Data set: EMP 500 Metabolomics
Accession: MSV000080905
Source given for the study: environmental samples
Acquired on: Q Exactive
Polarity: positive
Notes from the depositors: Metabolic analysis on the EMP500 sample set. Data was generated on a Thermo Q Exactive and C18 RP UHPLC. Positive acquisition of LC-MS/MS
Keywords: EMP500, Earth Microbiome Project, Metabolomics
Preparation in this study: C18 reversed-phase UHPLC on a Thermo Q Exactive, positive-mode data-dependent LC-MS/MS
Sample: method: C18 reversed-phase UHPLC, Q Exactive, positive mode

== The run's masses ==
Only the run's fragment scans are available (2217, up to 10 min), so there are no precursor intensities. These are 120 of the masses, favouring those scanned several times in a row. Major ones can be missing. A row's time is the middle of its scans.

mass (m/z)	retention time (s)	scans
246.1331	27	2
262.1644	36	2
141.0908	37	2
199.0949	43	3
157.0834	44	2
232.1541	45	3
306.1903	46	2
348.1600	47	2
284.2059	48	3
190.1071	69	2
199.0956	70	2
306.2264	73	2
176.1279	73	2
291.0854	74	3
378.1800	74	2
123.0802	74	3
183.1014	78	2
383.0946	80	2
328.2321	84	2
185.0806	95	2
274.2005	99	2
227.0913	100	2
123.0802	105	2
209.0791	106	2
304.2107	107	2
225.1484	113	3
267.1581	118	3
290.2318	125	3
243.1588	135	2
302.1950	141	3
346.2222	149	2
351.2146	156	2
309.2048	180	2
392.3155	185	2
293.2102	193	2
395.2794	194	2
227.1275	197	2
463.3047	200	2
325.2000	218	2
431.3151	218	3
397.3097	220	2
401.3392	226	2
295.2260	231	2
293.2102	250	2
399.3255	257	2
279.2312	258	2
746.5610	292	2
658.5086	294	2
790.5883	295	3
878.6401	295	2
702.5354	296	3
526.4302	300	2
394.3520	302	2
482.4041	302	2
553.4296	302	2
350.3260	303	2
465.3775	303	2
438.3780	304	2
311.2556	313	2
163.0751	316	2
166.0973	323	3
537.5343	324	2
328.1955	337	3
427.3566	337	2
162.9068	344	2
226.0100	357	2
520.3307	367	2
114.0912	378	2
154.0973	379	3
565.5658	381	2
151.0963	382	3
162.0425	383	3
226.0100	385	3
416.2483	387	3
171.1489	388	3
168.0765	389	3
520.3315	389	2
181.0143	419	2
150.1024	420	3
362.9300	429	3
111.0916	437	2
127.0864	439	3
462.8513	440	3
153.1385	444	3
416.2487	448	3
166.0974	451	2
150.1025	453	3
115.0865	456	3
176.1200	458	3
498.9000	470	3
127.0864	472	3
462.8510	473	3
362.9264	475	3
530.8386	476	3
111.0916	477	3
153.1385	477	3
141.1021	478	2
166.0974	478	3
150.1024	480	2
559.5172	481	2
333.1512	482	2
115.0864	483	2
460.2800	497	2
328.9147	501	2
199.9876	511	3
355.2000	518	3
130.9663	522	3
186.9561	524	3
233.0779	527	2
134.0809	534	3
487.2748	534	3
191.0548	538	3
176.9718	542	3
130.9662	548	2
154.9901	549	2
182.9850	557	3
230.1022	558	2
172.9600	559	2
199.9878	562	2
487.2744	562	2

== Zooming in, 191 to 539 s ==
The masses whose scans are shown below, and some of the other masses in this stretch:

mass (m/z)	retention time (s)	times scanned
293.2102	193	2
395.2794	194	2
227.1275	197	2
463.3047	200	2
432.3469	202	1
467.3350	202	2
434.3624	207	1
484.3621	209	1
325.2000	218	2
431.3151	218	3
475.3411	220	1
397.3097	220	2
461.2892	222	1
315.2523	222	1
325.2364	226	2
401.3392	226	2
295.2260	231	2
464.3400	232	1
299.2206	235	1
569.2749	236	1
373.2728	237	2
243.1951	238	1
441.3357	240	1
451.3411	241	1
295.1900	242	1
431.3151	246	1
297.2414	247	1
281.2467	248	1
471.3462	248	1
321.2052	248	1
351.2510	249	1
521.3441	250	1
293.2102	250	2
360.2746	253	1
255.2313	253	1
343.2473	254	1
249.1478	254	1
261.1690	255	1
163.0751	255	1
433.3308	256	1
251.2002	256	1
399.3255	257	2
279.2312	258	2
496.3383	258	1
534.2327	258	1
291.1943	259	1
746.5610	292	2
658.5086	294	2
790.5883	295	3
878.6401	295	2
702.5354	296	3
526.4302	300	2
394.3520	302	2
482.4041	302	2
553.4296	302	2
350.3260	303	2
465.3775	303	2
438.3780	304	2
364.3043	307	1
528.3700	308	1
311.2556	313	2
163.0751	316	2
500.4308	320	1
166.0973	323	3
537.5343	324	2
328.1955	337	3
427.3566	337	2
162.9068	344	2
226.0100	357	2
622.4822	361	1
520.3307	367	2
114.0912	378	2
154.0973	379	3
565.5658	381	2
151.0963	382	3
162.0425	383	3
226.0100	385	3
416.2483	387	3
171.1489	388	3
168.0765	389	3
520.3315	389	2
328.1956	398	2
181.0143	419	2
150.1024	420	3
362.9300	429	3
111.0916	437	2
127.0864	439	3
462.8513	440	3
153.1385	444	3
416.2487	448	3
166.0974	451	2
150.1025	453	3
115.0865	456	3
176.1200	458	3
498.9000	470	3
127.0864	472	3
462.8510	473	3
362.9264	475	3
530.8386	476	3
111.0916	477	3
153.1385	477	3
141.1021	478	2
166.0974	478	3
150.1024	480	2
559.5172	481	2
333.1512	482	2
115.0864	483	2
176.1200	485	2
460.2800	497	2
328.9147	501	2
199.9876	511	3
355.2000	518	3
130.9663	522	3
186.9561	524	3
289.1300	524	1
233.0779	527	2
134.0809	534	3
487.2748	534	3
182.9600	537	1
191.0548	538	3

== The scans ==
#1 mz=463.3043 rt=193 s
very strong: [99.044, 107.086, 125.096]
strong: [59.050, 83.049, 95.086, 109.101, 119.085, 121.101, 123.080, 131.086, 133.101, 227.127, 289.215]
Ion formula C27H43O6+; adduct and structure open. (p = 0.97).
Peaks: 289.215 C19H29O2+ | 227.127 C12H19O4+ | 133.101 C10H13+ | 131.086 C10H11+ | 125.096 C8H13O+ | 123.080 C8H11O+ | 121.101 C9H13+ | 119.085 C9H11+ | 109.101 C8H13+ | 107.086 C8H11+ | 99.044 C5H7O2+ | 95.086 C7H11+ | 83.049 C5H7O+ | 59.050 C3H7O+

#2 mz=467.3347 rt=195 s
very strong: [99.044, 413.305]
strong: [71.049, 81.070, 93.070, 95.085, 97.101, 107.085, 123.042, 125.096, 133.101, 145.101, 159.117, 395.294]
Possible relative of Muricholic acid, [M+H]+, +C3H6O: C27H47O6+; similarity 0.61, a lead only. Ranked ion formulas (unconfirmed): C27H47O6+ 0.52. Top candidate: [M+H]+ of C27H46O6. Assuming C27H47O6+: fragments: 413.305 C27H41O3+, 395.294 C27H39O2+, 159.117 C12H15+, 145.101 C11H13+, 133.101 C10H13+, 125.096 C8H13O+, 107.085 C8H11+, 99.044 C5H7O2+, 97.101 C7H13+, 95.085 C7H11+, 93.070 C7H9+, 81.070 C6H9+, 71.049 C4H7O+. Neutral losses: 3 H2O to 413.305.

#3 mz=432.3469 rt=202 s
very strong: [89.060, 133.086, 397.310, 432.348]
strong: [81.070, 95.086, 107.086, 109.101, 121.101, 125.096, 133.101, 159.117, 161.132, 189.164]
Likely formula C27H42O3 ([M+NH4]+, ion C27H46NO3+). (p = 0.84).
Peaks: 432.348 precursor | 397.310 C27H41O2+ (loss of H2O + NH3) | 189.164 C14H21+ | 161.132 C12H17+ | 159.117 C12H15+ | 133.101 C10H13+ | 125.096 C8H13O+ | 121.101 C9H13+ | 109.101 C8H13+ | 107.086 C8H11+ | 95.086 C7H11+ | 81.070 C6H9+
Chance of each structure for C27H42O3 [M+NH4]+: delta7-Dafachronic acid, CC(CCCC(C)C1CCC2C3=CCC4CC(=O)CCC4(C)C3CCC21C)C(=O)O (0.29) | 25-hydroxy-24-oxocalciol, C=C1CCC(O)CC1=CC=C1CCCC2(C)C1CCC2C(C)CCC(=O)C(C)(C)O (0.14) | C=C1C(=CC=C2CCCC3(C)C2CCC3C(C)CCC(O)C2CC2)CC(O)CC1O (0.07) | none of these (0.50)

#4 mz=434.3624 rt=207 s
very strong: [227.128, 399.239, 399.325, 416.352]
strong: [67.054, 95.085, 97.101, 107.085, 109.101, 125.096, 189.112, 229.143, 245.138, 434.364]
Ion formula C27H48NO3+; adduct and structure open. (p = 0.99).
Peaks: 434.364 precursor | 416.352 C27H46NO2+ (loss of H2O) | 399.325 C27H43O2+ (loss of H2O + NH3) | 125.096 C8H13O+ | 109.101 C8H13+ | 107.085 C8H11+ | 97.101 C7H13+ | 95.085 C7H11+ | 67.054 C5H7+

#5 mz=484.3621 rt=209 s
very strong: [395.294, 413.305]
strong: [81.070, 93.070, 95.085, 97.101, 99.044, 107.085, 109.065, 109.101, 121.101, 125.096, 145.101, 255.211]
Likely formula C27H46O6 ([M+NH4]+, ion C27H50NO6+). (p = 0.98).
Peaks: 413.305 C27H41O3+ | 395.294 C27H39O2+ | 255.211 C19H27+ | 145.101 C11H13+ | 125.096 C8H13O+ | 121.101 C9H13+ | 109.101 C8H13+ | 109.065 C7H9O+ | 107.085 C8H11+ | 99.044 C5H7O2+ | 97.101 C7H13+ | 95.085 C7H11+ | 93.070 C7H9+ | 81.070 C6H9+
Chance of each structure for C27H46O6 [M+NH4]+: CC(CCC(O)C(C)C1C(O)CC2C3C(O)CC4CC(O)CCC4(C)C3CCC21C)C(=O)O (0.08) | CC(CCC(O)C(C)C(=O)O)C1CCC2C3C(O)CC4CC(O)CCC4(C)C3CC(O)C12C (0.05) | CC(CCC(O)C(C)C(=O)O)C1C(O)CC2C3C(O)CC4CC(O)CCC4(C)C3CCC21C (0.04) | CC(CCCC(C)C1C(O)CC2C3C(O)CC4CC(O)CCC4(C)C3CC(O)C21C)C(=O)O (0.04) | CC(CCCC(C)C1CCC2C3C(O)CC4CC(O)C(O)CC4(C)C3CC(O)C12C)C(=O)O (0.03) | none of these (0.76)

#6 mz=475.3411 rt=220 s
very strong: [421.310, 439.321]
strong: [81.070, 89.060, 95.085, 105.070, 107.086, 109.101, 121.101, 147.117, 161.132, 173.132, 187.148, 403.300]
Likely formula C29H46O5 ([M+H]+, ion C29H47O5+). (p = 0.84).
Peaks: 439.321 C29H43O3+ (loss of 2 H2O) | 421.310 C29H41O2+ (loss of 3 H2O) | 403.300 C29H39O+ | 187.148 C14H19+ | 173.132 C13H17+ | 161.132 C12H17+ | 147.117 C11H15+ | 121.101 C9H13+ | 109.101 C8H13+ | 107.086 C8H11+ | 105.070 C8H9+ | 95.085 C7H11+ | 81.070 C6H9+
Chance of each structure for C29H46O5 [M+H]+: 16-Desacetylfusidic acid, CC(C)=CCCC(C(=O)O)=C1C(O)CC2(C)C1CC(O)C1C3(C)CCC(O)C(C)C3CCC12C (0.33) | 16-deacetoxy-7beta-hydroxyfusidic acid, CC(C)=CCCC(C(=O)O)=C1CCC2(C)C1CC(O)C1C3(C)CCC(O)C(C)C3CC(O)C12C (0.06) | none of these (0.61)

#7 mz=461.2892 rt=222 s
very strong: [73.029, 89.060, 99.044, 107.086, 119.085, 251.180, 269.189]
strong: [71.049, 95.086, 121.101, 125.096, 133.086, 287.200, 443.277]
Ion formula C27H41O6+; adduct and structure open. (p = 0.96).
Peaks: 443.277 C27H39O5+ (loss of H2O) | 287.200 C19H27O2+ | 269.189 C19H25O+ | 251.180 C19H23+ | 125.096 C8H13O+ | 121.101 C9H13+ | 119.085 C9H11+ | 107.086 C8H11+ | 99.044 C5H7O2+ | 95.086 C7H11+ | 73.029 C3H5O2+ | 71.049 C4H7O+

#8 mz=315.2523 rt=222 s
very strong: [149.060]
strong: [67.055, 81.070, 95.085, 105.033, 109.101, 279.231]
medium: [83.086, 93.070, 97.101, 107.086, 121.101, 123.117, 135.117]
[M+H]+ of C18H34O4. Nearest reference: FA 18:1;O2; the fit is partial.
Peaks: 279.231 C18H31O2+ (loss of 2 H2O) | 135.117 C10H15+ | 123.117 C9H15+ | 121.101 C9H13+ | 109.101 C8H13+ | 107.086 C8H11+ | 105.033 C7H5O+ | 97.101 C7H13+ | 95.085 C7H11+ | 93.070 C7H9+ | 83.086 C6H11+ | 81.070 C6H9+ | 67.055 C5H7+

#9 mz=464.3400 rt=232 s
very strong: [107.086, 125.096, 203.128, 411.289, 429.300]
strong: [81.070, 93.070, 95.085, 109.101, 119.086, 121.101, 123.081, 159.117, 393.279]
By mass alone: 159.117 C12H15+, 123.081 C8H11O+, 121.101 C9H13+, 119.086 C9H11+, 109.101 C8H13+, 107.086 C8H11+, 95.085 C7H11+, 93.070 C7H9+, 81.070 C6H9+.

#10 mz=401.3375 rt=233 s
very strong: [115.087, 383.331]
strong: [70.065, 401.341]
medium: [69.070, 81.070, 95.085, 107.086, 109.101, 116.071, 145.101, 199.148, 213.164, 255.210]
Ion formula probably C22H45N2O4+. (p = 0.52).
Peaks: 401.341 precursor | 255.210 C19H27+ | 213.164 C16H21+ | 199.148 C15H19+ | 145.101 C11H13+ | 116.071 C5H10NO2+ | 115.087 C5H11N2O+ | 109.101 C8H13+ | 107.086 C8H11+ | 95.085 C7H11+ | 81.070 C6H9+ | 70.065 C4H8N+ | 69.070 C5H9+
Chance of each structure for C22H44N2O4 [M+H]+: CCCCCCCCCCCCCCC(O)CC(=O)NC(CCCN)C(=O)O (0.48) | none of these (0.52)

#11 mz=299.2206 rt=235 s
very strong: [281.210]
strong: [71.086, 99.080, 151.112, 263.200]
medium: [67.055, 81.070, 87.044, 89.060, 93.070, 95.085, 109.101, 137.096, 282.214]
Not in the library, but it fragments like FA 18:2;O offset by +1.9793 = +O -CH2. So [M+H]+ of C17H30O4. Treat the relationship as a lead only.
Peaks: 281.210 C17H29O3+ (loss of H2O) | 263.200 C17H27O2+ (loss of 2 H2O) | 151.112 C10H15O+ | 137.096 C9H13O+ | 109.101 C8H13+ | 99.080 C6H11O+ | 95.085 C7H11+ | 93.070 C7H9+ | 81.070 C6H9+ | 71.086 C5H11+ | 67.055 C5H7+

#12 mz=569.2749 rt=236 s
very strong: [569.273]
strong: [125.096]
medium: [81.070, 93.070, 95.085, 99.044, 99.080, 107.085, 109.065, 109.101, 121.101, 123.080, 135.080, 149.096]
By mass alone: 121.101 C9H13+, 109.101 C8H13+, 107.085 C8H11+, 99.044 C5H7O2+, 95.085 C7H11+, 93.070 C7H9+, 81.070 C6H9+.

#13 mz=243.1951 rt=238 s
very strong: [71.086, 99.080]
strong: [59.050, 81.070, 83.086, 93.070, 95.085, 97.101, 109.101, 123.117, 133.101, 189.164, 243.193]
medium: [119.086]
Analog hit: FA 18:2;O | [M+H]+ | delta -54.0470 | -C4H6. That gives C14H26O3 ([M+H]+). The link is tentative.
Peaks: 243.193 precursor | 189.164 C14H21+ (loss of 3 H2O) | 133.101 C10H13+ | 123.117 C9H15+ | 119.086 C9H11+ | 109.101 C8H13+ | 99.080 C6H11O+ | 97.101 C7H13+ | 95.085 C7H11+ | 93.070 C7H9+ | 83.086 C6H11+ | 81.070 C6H9+ | 71.086 C5H11+

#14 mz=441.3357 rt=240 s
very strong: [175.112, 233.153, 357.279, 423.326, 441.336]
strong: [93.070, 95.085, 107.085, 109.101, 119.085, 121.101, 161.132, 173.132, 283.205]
Ion formula C29H45O3+; adduct and structure open. (p = 1.00).
Peaks: 441.336 precursor | 423.326 C29H43O2+ (loss of H2O) | 357.279 C24H37O2+ (loss of C5H8O) | 283.205 C20H27O+ | 233.153 C15H21O2+ | 175.112 C12H15O+ | 173.132 C13H17+ | 161.132 C12H17+ | 121.101 C9H13+ | 119.085 C9H11+ | 109.101 C8H13+ | 107.085 C8H11+ | 95.085 C7H11+ | 93.070 C7H9+

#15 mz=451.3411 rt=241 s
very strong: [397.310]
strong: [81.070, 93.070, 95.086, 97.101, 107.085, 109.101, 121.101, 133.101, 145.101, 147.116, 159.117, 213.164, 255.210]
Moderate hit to trihydroxycholestanoic acid, CC(CCCC(C)C1CCC2C3C(O)CC4CC(O)CCC4(C)C3CC(O)C12C)C(=O)O; C27H46O5 as [M+H]+. The formula is firmer than the structure.
Peaks: 397.310 C27H41O2+ (loss of 3 H2O) | 213.164 C16H21+ | 159.117 C12H15+ | 147.116 C11H15+ | 145.101 C11H13+ | 133.101 C10H13+ | 121.101 C9H13+ | 109.101 C8H13+ | 107.085 C8H11+ | 97.101 C7H13+ | 95.086 C7H11+ | 93.070 C7H9+ | 81.070 C6H9+

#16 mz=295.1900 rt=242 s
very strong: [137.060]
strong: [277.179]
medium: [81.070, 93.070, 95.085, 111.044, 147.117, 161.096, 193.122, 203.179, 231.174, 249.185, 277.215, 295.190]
Likely formula C17H26O4 ([M+H]+, ion C17H27O4+). (p = 0.83).
Peaks: 295.190 precursor | 277.179 C17H25O3+ (loss of H2O) | 249.185 C16H25O2+ (loss of CH2O2) | 231.174 C16H23O+ (loss of CH2O2 + H2O) | 203.179 C15H23+ (loss of C2H4O4) | 193.122 C12H17O2+ | 161.096 C11H13O+ | 147.117 C11H15+ | 137.060 C8H9O2+ | 111.044 C6H7O2+ | 95.085 C7H11+ | 93.070 C7H9+ | 81.070 C6H9+

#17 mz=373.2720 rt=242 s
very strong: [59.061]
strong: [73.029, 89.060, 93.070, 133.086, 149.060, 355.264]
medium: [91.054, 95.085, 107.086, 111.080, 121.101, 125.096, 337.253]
Ion formula probably C24H37O3+. (p = 0.68).
Peaks: 355.264 C24H35O2+ (loss of H2O) | 337.253 C24H33O+ (loss of 2 H2O) | 149.060 C9H9O2+ | 125.096 C8H13O+ | 121.101 C9H13+ | 111.080 C7H11O+ | 107.086 C8H11+ | 95.085 C7H11+ | 93.070 C7H9+ | 91.054 C7H7+ | 73.029 C3H5O2+

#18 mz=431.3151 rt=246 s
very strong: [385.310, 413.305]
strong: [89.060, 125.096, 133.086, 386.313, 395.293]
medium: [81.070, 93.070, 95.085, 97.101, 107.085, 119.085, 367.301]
Ion formula C27H43O4+; adduct and structure open. (p = 1.00).
Peaks: 413.305 C27H41O3+ (loss of H2O) | 395.293 C27H39O2+ (loss of 2 H2O) | 385.310 C26H41O2+ (loss of CH2O2) | 367.301 C26H39O+ (loss of CH2O2 + H2O) | 125.096 C8H13O+ | 119.085 C9H11+ | 107.085 C8H11+ | 97.101 C7H13+ | 95.085 C7H11+ | 93.070 C7H9+ | 81.070 C6H9+

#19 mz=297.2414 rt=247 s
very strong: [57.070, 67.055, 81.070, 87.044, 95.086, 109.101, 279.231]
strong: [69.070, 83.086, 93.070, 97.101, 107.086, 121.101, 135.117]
Likely formula C18H32O3 ([M+H]+, ion C18H33O3+). (p = 0.84).
Peaks: 279.231 C18H31O2+ (loss of H2O) | 135.117 C10H15+ | 121.101 C9H13+ | 109.101 C8H13+ | 107.086 C8H11+ | 97.101 C7H13+ | 95.086 C7H11+ | 93.070 C7H9+ | 87.044 C4H7O2+ | 83.086 C6H11+ | 81.070 C6H9+ | 69.070 C5H9+ | 67.055 C5H7+ | 57.070 C4H9+

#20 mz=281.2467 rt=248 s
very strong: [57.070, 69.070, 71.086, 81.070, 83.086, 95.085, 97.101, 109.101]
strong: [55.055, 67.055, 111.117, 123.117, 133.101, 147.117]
Ion formula C18H33O2+; adduct and structure open. (p = 1.00). Class: Fatty Acyls.
Peaks: 147.117 C11H15+ | 133.101 C10H13+ | 123.117 C9H15+ | 111.117 C8H15+ | 109.101 C8H13+ | 97.101 C7H13+ | 95.085 C7H11+ | 83.086 C6H11+ | 81.070 C6H9+ | 71.086 C5H11+ | 69.070 C5H9+ | 67.055 C5H7+ | 57.070 C4H9+ | 55.055 C4H7+

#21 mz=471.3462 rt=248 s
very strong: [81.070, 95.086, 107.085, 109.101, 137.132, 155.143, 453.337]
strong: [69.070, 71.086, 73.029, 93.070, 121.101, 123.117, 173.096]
Likely formula C30H46O4 ([M+H]+, ion C30H47O4+). (p = 0.81).
Peaks: 453.337 C30H45O3+ (loss of H2O) | 173.096 C12H13O+ | 155.143 C10H19O+ | 137.132 C10H17+ | 123.117 C9H15+ | 121.101 C9H13+ | 109.101 C8H13+ | 107.085 C8H11+ | 95.086 C7H11+ | 93.070 C7H9+ | 81.070 C6H9+ | 73.029 C3H5O2+ | 71.086 C5H11+ | 69.070 C5H9+
Chance of each structure for C30H46O4 [M+H]+: CC(C)C(=O)CCC(C)C1CCC2(C)C3=C(C(=O)CC12C)C1(C)CCC(O)C(C)(C)C1CC3=O (0.11) | 11-Keto-beta-boswellic acid, CC1CCC2(C)CCC3(C)C(=CC(=O)C4C5(C)CCC(O)C(C)(C(=O)O)C5CCC43C)C2C1C (0.04) | none of these (0.85)

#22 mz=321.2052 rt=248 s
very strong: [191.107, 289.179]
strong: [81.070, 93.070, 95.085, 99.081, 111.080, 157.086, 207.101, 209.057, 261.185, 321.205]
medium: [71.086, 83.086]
Ion formula C19H29O4+; adduct and structure open. (p = 0.99).
Peaks: 321.205 precursor | 289.179 C18H25O3+ (loss of CH4O) | 261.185 C17H25O2+ (loss of C2H4O2) | 207.101 C12H15O3+ | 191.107 C12H15O2+ | 157.086 C8H13O3+ | 111.080 C7H11O+ | 99.081 C6H11O+ | 95.085 C7H11+ | 93.070 C7H9+ | 83.086 C6H11+ | 81.070 C6H9+ | 71.086 C5H11+

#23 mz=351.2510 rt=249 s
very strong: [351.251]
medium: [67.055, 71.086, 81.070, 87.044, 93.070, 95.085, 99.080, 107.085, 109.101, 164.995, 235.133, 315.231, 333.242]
Ion formula probably C21H35O4+. (p = 0.82).
Peaks: 351.251 precursor | 333.242 C21H33O3+ (loss of H2O) | 315.231 C21H31O2+ (loss of 2 H2O) | 235.133 C14H19O3+ | 109.101 C8H13+ | 107.085 C8H11+ | 99.080 C6H11O+ | 95.085 C7H11+ | 93.070 C7H9+ | 87.044 C4H7O2+ | 81.070 C6H9+ | 71.086 C5H11+ | 67.055 C5H7+

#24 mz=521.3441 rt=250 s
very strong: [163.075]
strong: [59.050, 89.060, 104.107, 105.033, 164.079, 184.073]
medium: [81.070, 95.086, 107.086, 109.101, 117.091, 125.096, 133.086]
Ion formula probably C28H50NaO7+. Another ion of the same compound would help confirm this. (p = 0.52).
Peaks: 163.075 C10H11O2+ | 125.096 C8H13O+ | 117.091 C6H13O2+ | 109.101 C8H13+ | 107.086 C8H11+ | 105.033 C7H5O+ | 95.086 C7H11+ | 81.070 C6H9+ | 59.050 C3H7O+

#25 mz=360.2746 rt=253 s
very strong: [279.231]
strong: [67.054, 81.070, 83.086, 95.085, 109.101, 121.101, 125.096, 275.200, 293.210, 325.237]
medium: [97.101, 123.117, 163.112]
Likely formula C19H34O5 ([M+NH4]+, ion C19H38NO5+). (p = 0.95).
Peaks: 325.237 C19H33O4+ (loss of H2O + NH3) | 293.210 C18H29O3+ | 279.231 C18H31O2+ | 275.200 C18H27O2+ | 163.112 C11H15O+ | 125.096 C8H13O+ | 123.117 C9H15+ | 121.101 C9H13+ | 109.101 C8H13+ | 97.101 C7H13+ | 95.085 C7H11+ | 83.086 C6H11+ | 81.070 C6H9+ | 67.054 C5H7+

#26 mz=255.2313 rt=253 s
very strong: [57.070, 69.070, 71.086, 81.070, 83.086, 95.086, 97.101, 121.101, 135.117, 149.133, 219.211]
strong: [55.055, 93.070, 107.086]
Ion formula C16H31O2+; adduct and structure open. (p = 1.00).
Peaks: 219.211 C16H27+ (loss of 2 H2O) | 135.117 C10H15+ | 121.101 C9H13+ | 107.086 C8H11+ | 97.101 C7H13+ | 95.086 C7H11+ | 93.070 C7H9+ | 83.086 C6H11+ | 81.070 C6H9+ | 71.086 C5H11+ | 69.070 C5H9+ | 57.070 C4H9+ | 55.055 C4H7+

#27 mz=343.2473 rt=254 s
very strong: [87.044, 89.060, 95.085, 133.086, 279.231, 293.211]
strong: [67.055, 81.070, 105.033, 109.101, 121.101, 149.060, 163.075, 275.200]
Elutes with scan 25, and together they fit one molecule, C19H34O5, as [M+NH4]+ there and [M+H]+ here. That would make the ion C19H35O5+.
Peaks: 293.211 C18H29O3+ | 279.231 C18H31O2+ (loss of CH2O2 + H2O) | 275.200 C18H27O2+ | 163.075 C10H11O2+ | 149.060 C9H9O2+ | 121.101 C9H13+ | 109.101 C8H13+ | 105.033 C7H5O+ | 95.085 C7H11+ | 87.044 C4H7O2+ | 81.070 C6H9+ | 67.055 C5H7+

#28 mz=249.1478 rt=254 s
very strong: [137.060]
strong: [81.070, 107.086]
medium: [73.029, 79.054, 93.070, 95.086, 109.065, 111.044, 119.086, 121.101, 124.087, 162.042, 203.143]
Ion formula C15H21O3+; adduct and structure open. (p = 1.00).
Peaks: 203.143 C14H19O+ (loss of CH2O2) | 137.060 C8H9O2+ | 121.101 C9H13+ | 119.086 C9H11+ | 111.044 C6H7O2+ | 109.065 C7H9O+ | 107.086 C8H11+ | 95.086 C7H11+ | 93.070 C7H9+ | 81.070 C6H9+ | 79.054 C6H7+ | 73.029 C3H5O2+

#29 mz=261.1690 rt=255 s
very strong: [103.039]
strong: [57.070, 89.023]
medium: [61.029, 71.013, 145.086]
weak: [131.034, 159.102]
Likely formula C13H24O5 ([M+H]+, ion C13H25O5+). (p = 0.83).
Peaks: 145.086 C7H13O3+ | 103.039 C4H7O3+ | 89.023 C3H5O3+ | 71.013 C3H3O2+ | 61.029 C2H5O2+ | 57.070 C4H9+

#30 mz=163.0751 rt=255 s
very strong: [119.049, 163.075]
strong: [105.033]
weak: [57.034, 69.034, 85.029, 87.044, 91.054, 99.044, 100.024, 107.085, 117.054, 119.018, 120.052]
Ion formula C10H11O2+; adduct and structure open. (p = 1.00).
Peaks: 163.075 precursor | 119.049 C8H7O+ (loss of C2H4O) | 105.033 C7H5O+ (loss of C3H6O) | 87.044 C4H7O2+ (loss of C6H4) | 69.034 C4H5O+ (loss of C6H6O)

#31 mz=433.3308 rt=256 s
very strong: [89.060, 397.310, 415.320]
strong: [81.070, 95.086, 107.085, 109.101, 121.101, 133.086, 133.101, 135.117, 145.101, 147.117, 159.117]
Ion formula C27H45O4+; adduct and structure open. (p = 0.99). Class: Steroids and steroid derivatives.
Peaks: 415.320 C27H43O3+ (loss of H2O) | 397.310 C27H41O2+ (loss of 2 H2O) | 159.117 C12H15+ | 147.117 C11H15+ | 145.101 C11H13+ | 135.117 C10H15+ | 133.101 C10H13+ | 121.101 C9H13+ | 109.101 C8H13+ | 107.085 C8H11+ | 95.086 C7H11+ | 81.070 C6H9+

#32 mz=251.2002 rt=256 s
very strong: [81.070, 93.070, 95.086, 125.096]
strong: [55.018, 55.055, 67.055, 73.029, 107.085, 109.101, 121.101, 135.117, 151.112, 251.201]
Ion formula C16H27O2+; adduct and structure open. (p = 1.00).
Peaks: 251.201 precursor | 151.112 C10H15O+ | 135.117 C10H15+ | 125.096 C8H13O+ | 121.101 C9H13+ | 109.101 C8H13+ | 107.085 C8H11+ | 95.086 C7H11+ | 93.070 C7H9+ | 81.070 C6H9+ | 73.029 C3H5O2+ | 67.055 C5H7+ | 55.055 C4H7+ | 55.018 C3H3O+

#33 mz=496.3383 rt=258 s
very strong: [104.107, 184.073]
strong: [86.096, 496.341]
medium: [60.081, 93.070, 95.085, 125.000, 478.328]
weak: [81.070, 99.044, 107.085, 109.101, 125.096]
Fragments are those of a lysophosphatidylcholine. Mass fits LPC 16:0, C24H50NO7P, as [M+H]+. Branching and the place of the chain on the backbone are not determined.
Peaks: 496.341 precursor | 478.328 C24H49NO6P+ (loss of H2O) | 184.073 C5H15NO4P+ | 125.000 C2H6O4P+ | 104.107 C5H14NO+ | 95.085 C7H11+ | 93.070 C7H9+ | 86.096 C5H12N+ | 60.081 C3H10N+

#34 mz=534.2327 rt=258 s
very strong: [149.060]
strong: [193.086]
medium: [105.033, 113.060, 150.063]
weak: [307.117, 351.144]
Likely formula C27H32O10 ([M+NH4]+, ion C27H36NO10+). (p = 0.97). Class: Benzene and substituted derivatives.
Peaks: 193.086 C11H13O3+ | 149.060 C9H9O2+ | 113.060 C6H9O2+ | 105.033 C7H5O+
Chance of each structure for C27H32O10 [M+NH4]+: O=C(CCCC(=O)OCCOCCOC(=O)c1ccccc1)OCCOCCOC(=O)c1ccccc1 (in silico) (0.20) | none of these (0.80)

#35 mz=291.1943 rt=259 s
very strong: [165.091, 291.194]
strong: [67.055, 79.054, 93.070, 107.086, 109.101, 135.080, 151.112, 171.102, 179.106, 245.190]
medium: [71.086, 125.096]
Ion formula C18H27O3+; adduct and structure open. (p = 0.98).
Peaks: 291.194 precursor | 245.190 C17H25O+ (loss of CH2O2) | 179.106 C11H15O2+ | 171.102 C9H15O3+ | 165.091 C10H13O2+ | 151.112 C10H15O+ | 135.080 C9H11O+ | 125.096 C8H13O+ | 109.101 C8H13+ | 107.086 C8H11+ | 93.070 C7H9+ | 79.054 C6H7+ | 71.086 C5H11+ | 67.055 C5H7+

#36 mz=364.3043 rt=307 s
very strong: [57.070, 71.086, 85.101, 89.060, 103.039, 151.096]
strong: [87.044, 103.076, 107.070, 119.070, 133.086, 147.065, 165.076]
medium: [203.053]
Likely formula C19H38O5 ([M+NH4]+, ion C19H42NO5+). This scan alone may not settle the call. (p = 0.86).
Peaks: 165.076 C6H13O5+ | 151.096 C6H15O4+ | 147.065 C6H11O4+ | 119.070 C5H11O3+ | 107.070 C4H11O3+ | 103.076 C5H11O2+ | 103.039 C4H7O3+ | 87.044 C4H7O2+ | 85.101 C6H13+ | 71.086 C5H11+ | 57.070 C4H9+
Chance of each structure for C19H38O5 [M+NH4]+: 2-[2-(2-tridecoxyethoxy)ethoxy]acetic acid, CCCCCCCCCCCCCOCCOCCOCC(=O)O (0.29) | none of these (0.71)

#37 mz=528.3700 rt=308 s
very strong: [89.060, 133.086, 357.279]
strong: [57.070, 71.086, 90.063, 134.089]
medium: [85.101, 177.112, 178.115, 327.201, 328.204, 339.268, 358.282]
Likely formula C32H46O5 ([M+NH4]+, ion C32H50NO5+). (p = 0.85). Class: Steroids and steroid derivatives.
Peaks: 357.279 C24H37O2+ | 339.268 C24H35O+ | 328.204 C21H28O3+• | 85.101 C6H13+ | 71.086 C5H11+ | 57.070 C4H9+

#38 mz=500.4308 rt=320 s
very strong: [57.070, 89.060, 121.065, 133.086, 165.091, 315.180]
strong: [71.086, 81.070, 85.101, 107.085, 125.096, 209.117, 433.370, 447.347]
By mass alone: 125.096 C8H13O+, 107.085 C8H11+, 89.060 C4H9O2+, 85.101 C6H13+, 81.070 C6H9+, 71.086 C5H11+, 57.070 C4H9+. Often a marker: 89.060 (polyethylene glycol unit); isomers are possible.

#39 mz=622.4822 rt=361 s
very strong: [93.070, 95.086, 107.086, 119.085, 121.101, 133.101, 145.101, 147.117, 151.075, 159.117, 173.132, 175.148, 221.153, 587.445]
Ion formula probably C40H64NO4+. (p = 0.57).
Peaks: 587.445 C40H59O3+ (loss of H2O + NH3) | 221.153 C14H21O2+ | 175.148 C13H19+ | 173.132 C13H17+ | 159.117 C12H15+ | 151.075 C9H11O2+ | 147.117 C11H15+ | 145.101 C11H13+ | 133.101 C10H13+ | 121.101 C9H13+ | 119.085 C9H11+ | 107.086 C8H11+ | 95.086 C7H11+ | 93.070 C7H9+

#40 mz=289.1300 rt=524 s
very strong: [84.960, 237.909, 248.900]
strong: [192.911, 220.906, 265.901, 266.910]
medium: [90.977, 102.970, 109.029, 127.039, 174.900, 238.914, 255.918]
By mass alone: 127.039 C6H7O3+, 109.029 C6H5O2+.

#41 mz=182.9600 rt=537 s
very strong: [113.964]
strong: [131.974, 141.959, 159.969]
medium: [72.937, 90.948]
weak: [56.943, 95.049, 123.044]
Likely inorganic or metal-containing ion. (p = 0.80)

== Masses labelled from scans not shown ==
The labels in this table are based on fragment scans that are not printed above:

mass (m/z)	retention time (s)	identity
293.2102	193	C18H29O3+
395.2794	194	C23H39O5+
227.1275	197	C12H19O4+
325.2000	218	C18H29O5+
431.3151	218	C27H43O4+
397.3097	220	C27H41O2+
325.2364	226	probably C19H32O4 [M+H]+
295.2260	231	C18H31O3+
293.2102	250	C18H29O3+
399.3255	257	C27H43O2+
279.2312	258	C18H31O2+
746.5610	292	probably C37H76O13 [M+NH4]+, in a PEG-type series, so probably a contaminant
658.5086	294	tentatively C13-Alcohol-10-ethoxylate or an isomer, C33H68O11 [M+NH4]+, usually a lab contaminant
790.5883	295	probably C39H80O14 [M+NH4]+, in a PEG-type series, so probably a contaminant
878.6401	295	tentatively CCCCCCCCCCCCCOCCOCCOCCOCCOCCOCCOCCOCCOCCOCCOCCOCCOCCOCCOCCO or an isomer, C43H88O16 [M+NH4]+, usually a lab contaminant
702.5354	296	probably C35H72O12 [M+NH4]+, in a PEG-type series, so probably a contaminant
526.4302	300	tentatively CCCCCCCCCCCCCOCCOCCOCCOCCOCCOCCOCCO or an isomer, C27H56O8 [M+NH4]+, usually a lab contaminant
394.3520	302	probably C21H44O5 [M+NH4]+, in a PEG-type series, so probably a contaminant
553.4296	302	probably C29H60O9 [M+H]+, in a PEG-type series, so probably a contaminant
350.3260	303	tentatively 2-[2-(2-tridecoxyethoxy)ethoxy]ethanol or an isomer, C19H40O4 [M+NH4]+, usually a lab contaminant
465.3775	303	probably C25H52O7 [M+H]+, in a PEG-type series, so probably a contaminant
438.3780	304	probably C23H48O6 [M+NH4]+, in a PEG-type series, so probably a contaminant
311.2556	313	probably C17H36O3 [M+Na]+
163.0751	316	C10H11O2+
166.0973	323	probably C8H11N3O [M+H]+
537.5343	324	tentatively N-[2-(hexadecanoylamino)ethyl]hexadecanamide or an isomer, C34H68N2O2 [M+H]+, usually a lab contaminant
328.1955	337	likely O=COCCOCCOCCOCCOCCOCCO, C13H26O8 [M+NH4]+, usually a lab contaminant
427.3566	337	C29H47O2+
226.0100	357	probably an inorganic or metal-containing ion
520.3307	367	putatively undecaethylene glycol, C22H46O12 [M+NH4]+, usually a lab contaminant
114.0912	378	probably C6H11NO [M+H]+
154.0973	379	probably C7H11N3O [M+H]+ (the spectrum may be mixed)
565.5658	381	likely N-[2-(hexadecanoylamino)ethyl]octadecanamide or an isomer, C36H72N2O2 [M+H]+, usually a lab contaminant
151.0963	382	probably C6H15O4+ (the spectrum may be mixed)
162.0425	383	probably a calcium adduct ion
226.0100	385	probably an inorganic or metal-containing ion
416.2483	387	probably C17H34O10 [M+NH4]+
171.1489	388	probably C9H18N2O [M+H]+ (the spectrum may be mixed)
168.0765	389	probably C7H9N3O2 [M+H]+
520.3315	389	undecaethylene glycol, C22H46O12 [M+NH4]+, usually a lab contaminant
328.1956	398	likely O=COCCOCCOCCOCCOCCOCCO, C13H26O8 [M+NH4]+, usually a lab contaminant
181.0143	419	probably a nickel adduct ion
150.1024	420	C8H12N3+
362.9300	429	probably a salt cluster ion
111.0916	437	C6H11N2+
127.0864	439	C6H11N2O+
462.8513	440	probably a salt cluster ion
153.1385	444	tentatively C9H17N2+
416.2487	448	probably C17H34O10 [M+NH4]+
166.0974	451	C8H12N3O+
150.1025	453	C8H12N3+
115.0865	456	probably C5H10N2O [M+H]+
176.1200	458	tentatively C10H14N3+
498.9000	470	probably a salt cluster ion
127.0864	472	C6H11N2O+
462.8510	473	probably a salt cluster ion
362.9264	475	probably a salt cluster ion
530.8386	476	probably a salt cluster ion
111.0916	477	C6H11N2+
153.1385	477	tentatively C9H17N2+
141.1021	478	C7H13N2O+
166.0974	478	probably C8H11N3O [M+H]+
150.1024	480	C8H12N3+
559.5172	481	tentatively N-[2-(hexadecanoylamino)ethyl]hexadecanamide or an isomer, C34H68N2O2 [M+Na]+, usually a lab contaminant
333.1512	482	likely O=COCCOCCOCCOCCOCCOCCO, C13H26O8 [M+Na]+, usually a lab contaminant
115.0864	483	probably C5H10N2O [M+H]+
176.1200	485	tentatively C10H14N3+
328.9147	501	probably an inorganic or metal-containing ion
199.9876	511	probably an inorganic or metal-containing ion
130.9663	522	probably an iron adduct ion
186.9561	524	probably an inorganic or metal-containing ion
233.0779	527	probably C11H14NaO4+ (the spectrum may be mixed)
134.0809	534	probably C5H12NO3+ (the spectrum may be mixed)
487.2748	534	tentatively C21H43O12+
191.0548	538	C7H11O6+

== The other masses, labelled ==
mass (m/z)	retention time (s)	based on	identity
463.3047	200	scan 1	C27H43O6+
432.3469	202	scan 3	probably C27H42O3 [M+NH4]+
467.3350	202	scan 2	unknown
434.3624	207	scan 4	C27H48NO3+
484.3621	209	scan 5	probably C27H46O6 [M+NH4]+
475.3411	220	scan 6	probably C29H46O5 [M+H]+
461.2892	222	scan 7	C27H41O6+
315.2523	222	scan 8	tentatively FA 18:1;O2 or an isomer, C18H34O4 [M+H]+
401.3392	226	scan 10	tentatively C22H45N2O4+
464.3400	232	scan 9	unknown
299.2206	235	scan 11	probably C17H30O4 [M+H]+
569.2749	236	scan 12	unknown
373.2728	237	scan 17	tentatively C24H37O3+
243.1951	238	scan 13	probably C14H26O3 [M+H]+
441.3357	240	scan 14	C29H45O3+
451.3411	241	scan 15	tentatively trihydroxycholestanoic acid or an isomer, C27H46O5 [M+H]+
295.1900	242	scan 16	probably C17H26O4 [M+H]+
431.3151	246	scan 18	C27H43O4+
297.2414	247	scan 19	probably C18H32O3 [M+H]+
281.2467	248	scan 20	C18H33O2+
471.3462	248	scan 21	probably C30H46O4 [M+H]+
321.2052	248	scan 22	C19H29O4+
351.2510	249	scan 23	tentatively C21H35O4+
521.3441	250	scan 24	tentatively C28H50NaO7+
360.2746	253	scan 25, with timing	probably [M+NH4]+ of the molecule that gives 343.2473 (C19H34O5)
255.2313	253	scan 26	C16H31O2+
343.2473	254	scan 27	probably C19H34O5 [M+H]+
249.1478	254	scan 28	C15H21O3+
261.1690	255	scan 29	probably C13H24O5 [M+H]+
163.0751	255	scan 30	C10H11O2+
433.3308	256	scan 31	C27H45O4+
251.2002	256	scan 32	C16H27O2+
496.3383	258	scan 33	LPC 16:0, C24H50NO7P [M+H]+
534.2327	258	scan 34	probably C27H32O10 [M+NH4]+
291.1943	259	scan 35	C18H27O3+
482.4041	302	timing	probably [M+NH4]+ of the molecule that gives 465.3775 (C25H52O7), in a PEG-type series, so probably a contaminant
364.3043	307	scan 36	probably C19H38O5 [M+NH4]+
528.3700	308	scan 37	probably C32H46O5 [M+NH4]+
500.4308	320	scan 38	unknown
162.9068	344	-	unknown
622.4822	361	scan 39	tentatively C40H64NO4+
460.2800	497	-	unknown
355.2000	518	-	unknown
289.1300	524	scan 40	unknown
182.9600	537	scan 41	probably an inorganic or metal-containing ion

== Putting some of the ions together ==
- At 254 s, 2 masses probably come from one molecule, C19H34O5: 343.2473 [M+H]+ and 360.2746 [M+NH4]+.
- At 303 s, 2 masses probably come from one molecule, C25H52O7, in a PEG-type series, so probably a contaminant: 465.3775 [M+H]+ and 482.4041 [M+NH4]+.